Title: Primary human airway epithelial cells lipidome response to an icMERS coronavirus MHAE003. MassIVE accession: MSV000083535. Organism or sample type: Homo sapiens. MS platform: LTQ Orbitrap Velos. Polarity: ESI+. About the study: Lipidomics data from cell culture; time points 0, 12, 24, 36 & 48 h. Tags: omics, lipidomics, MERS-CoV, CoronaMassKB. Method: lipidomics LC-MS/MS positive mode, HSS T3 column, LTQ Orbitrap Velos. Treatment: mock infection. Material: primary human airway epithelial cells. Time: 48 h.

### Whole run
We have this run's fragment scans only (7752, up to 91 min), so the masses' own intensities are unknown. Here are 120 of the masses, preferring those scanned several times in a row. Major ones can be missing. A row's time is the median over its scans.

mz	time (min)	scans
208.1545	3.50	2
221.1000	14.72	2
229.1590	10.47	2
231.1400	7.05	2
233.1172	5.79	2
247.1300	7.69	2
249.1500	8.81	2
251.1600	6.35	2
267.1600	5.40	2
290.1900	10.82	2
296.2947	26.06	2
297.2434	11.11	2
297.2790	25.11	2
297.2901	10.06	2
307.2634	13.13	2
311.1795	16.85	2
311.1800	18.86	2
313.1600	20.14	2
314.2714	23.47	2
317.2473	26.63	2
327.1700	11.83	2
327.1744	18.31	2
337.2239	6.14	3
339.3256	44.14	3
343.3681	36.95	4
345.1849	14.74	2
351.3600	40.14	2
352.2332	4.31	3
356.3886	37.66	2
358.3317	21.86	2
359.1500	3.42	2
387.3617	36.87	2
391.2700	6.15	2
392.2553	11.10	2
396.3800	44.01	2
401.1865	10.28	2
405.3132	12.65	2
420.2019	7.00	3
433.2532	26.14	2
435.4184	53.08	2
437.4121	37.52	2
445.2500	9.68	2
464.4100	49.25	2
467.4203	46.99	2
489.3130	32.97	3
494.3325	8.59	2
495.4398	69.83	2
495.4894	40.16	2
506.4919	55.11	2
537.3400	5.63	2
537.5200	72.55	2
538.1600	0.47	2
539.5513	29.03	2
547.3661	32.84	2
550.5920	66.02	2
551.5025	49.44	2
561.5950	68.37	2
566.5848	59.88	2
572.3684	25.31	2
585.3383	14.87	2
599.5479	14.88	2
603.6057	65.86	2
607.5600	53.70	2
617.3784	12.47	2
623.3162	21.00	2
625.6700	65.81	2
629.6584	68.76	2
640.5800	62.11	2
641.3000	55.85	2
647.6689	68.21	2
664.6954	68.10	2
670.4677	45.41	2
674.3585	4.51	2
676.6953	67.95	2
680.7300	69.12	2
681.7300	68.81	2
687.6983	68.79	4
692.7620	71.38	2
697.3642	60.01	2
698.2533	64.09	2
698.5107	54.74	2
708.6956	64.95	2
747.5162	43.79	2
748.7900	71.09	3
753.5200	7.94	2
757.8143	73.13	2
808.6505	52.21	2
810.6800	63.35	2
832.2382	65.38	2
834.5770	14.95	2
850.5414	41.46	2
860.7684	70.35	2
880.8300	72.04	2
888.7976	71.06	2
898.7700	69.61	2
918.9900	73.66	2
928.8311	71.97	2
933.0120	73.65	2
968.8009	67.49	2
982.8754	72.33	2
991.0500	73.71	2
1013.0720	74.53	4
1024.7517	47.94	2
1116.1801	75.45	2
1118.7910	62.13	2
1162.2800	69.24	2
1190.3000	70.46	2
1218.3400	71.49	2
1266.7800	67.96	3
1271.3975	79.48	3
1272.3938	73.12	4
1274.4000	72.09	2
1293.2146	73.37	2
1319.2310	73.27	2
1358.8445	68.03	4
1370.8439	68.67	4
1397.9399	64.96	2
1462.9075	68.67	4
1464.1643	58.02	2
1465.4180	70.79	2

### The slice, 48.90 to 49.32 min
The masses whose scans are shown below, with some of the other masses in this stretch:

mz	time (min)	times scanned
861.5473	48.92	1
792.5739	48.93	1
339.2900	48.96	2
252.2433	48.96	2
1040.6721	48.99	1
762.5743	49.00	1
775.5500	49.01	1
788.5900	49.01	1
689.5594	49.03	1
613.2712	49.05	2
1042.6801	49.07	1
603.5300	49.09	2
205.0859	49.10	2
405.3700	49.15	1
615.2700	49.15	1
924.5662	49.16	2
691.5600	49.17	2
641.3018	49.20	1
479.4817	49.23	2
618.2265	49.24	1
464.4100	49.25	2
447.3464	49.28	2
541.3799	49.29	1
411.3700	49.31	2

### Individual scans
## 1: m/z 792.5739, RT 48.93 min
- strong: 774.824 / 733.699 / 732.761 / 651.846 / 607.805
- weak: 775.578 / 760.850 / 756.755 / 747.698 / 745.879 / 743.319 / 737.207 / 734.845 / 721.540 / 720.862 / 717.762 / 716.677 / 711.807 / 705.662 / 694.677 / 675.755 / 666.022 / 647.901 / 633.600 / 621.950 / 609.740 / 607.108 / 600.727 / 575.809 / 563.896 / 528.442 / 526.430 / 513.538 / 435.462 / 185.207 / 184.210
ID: Tentative composition C42H83NO10P+. Much of the strong signal is not assigned to this ion.

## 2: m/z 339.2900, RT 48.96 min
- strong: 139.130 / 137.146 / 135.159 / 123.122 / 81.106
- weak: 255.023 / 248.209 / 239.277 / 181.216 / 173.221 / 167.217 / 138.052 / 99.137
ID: The ion is C21H39O3+. This scan alone may not settle the call. Much of the strong signal is not assigned to this ion.

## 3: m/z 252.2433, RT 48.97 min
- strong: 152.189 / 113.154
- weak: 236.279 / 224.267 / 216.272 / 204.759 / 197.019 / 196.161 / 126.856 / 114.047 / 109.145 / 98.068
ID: The ion is C15H30N3+. This scan alone may not settle the call. Much of the strong signal is not assigned to this ion.

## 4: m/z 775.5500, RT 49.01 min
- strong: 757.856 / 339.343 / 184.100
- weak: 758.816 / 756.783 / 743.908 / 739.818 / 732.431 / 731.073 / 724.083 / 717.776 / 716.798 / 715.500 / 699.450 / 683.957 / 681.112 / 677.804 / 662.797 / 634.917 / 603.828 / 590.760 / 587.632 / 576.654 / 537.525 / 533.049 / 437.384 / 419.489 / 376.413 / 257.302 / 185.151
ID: Tentative composition C42H80O10P+. This scan alone may not settle the call. Much of the strong signal is not assigned to this ion.

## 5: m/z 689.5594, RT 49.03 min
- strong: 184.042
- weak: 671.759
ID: Tentative composition C38H78N2O6P+. This scan alone may not settle the call. Much of the strong signal is not assigned to this ion.

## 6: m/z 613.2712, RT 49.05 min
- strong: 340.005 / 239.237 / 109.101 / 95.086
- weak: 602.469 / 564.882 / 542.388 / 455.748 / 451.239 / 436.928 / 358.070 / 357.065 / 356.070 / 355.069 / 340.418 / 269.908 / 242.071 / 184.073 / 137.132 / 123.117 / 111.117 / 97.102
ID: Low-mass fragments fit 137.132 C10H17+, 123.117 C9H15+, 111.117 C8H15+, 109.101 C8H13+, 97.102 C7H13+, 95.086 C7H11+. No formula scored well. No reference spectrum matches.

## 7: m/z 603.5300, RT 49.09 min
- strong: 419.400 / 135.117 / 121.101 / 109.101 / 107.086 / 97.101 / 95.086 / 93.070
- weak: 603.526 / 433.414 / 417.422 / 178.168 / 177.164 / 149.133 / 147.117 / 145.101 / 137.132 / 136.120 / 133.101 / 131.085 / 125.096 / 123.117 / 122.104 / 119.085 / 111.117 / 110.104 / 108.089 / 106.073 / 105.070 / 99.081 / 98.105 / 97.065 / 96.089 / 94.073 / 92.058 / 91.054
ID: Low-mass fragments fit 149.133 C11H17+, 147.117 C11H15+, 145.101 C11H13+, 137.132 C10H17+, 135.117 C10H15+, 133.101 C10H13+, 131.085 C10H11+, 123.117 C9H15+, 121.101 C9H13+, 119.085 C9H11+, 111.117 C8H15+, 109.101 C8H13+, 107.086 C8H11+, 105.070 C8H9+, 99.081 C6H11O+, 97.101 C7H13+, 95.086 C7H11+, 93.070 C7H9+, 91.054 C7H7+. Commonly read as 91.054 (benzyl or tropylium), though other structures fit. Formula candidates: C34H71N2O6+ 0.14. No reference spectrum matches.

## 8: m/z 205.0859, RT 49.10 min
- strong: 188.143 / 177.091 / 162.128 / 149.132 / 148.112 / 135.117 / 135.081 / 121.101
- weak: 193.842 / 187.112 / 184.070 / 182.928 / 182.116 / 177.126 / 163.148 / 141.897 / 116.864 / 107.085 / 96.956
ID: Tentative composition C12H13O3+. This spectrum alone may not be enough to confirm it.

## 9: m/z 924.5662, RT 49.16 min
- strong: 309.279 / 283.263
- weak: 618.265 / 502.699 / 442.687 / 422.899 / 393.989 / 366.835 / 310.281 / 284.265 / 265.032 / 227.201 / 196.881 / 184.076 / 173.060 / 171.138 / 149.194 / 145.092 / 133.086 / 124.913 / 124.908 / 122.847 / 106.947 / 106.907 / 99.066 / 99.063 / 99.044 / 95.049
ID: Low-mass fragments fit 99.066 C3H7N4+, 99.044 C5H7O2+. No formula scored well. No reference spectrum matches.

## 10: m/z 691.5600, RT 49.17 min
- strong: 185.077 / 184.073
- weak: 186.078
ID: Tentative composition C38H78N2O6P+. What was isolated is the M+2 isotope of that ion. Estimated probability 0.72.

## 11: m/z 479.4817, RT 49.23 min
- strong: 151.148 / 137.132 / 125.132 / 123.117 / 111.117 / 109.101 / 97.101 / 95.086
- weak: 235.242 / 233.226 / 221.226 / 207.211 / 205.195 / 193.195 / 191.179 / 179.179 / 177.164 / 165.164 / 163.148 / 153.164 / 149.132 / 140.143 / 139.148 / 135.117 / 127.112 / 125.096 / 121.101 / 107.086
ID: A weak lead: FA 32:1, C32H62O2, [M+H]+. This scan alone may not settle the call. Estimated probability 0.62.
Peaks: 95.086 = C7H11+ | 97.101 = C7H13+ | 109.101 = C8H13+ | 111.117 = C8H15+ | 121.101 = C9H13+ | 123.117 = C9H15+ | 125.132 = C9H17+ | 127.112 = C8H15O+ | 135.117 = C10H15+ | 137.132 = C10H17+ | 139.148 = C10H19+ | 149.132 = C11H17+ | 151.148 = C11H19+ | 163.148 = C12H19+ | 165.164 = C12H21+ | 177.164 = C13H21+ | 179.179 = C13H23+ | 191.179 = C14H23+ | 193.195 = C14H25+ | 207.211 = C15H27+ | 233.226 = C17H29+

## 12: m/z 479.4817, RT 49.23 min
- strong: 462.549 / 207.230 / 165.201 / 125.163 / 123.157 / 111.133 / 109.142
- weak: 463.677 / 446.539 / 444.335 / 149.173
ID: Tentative composition C32H63O2+. This scan alone may not settle the call. Much of the strong signal is not assigned to this ion.

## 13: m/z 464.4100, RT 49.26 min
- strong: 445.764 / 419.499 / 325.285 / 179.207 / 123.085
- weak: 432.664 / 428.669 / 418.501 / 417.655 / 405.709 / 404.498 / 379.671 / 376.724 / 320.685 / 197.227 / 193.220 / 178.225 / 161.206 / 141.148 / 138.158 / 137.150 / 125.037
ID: The ion is C29H54NO3+. This scan alone may not settle the call. Much of the strong signal is not assigned to this ion.

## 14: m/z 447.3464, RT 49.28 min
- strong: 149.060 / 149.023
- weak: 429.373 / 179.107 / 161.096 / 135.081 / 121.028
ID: Tentative composition C28H47O4+. Estimated probability 0.84.
Peaks: 121.028 = C7H5O2+ | 149.023 = C8H5O3+ | 149.060 = C9H9O2+ | 161.096 = C11H13O+ | 179.107 = C11H15O2+

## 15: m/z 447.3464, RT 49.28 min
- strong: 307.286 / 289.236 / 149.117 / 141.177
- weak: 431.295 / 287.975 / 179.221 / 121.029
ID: Tentative composition C28H47O4+. This scan alone may not settle the call. Estimated probability 0.90.
Peaks: 149.117 = C7H17O3+ | 289.236 = C16H33O4+

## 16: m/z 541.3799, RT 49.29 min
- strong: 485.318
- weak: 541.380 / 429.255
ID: Tentative composition C34H54O3P+. Estimated probability 0.52.
Peaks: 429.255 = C26H38O3P+ | 485.318 = C30H46O3P+ (loss of C4H8) | 541.380 = C34H54O3P+ precursor

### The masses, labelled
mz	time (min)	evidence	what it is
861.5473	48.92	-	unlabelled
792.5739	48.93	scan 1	tentatively C42H83NO10P+ (the spectrum may be mixed)
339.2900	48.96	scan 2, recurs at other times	probably C21H39O3+ (the spectrum may be mixed) (perhaps background, or a peak's tail)
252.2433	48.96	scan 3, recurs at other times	probably C15H30N3+ (the spectrum may be mixed) (perhaps background, or a peak's tail)
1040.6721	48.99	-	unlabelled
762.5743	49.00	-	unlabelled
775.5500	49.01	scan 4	tentatively C42H80O10P+ (the spectrum may be mixed)
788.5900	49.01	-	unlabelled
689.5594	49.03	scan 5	tentatively C38H78N2O6P+ (the spectrum may be mixed)
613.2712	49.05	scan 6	unlabelled
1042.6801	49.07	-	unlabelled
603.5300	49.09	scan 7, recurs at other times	unlabelled (perhaps background, or a peak's tail)
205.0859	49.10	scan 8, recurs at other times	tentatively C12H13O3+ (perhaps background, or a peak's tail)
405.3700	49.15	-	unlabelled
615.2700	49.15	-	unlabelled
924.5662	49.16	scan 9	unlabelled
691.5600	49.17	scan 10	perhaps an isotope peak of C38H78N2O6P+
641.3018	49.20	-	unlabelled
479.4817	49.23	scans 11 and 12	tentatively FA 32:1, C32H62O2 [M+H]+
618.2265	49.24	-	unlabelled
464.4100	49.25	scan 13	probably C29H54NO3+ (the spectrum may be mixed)
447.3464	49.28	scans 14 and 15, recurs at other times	tentatively C28H47O4+ (perhaps background, or a peak's tail)
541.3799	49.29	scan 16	tentatively C34H54O3P+
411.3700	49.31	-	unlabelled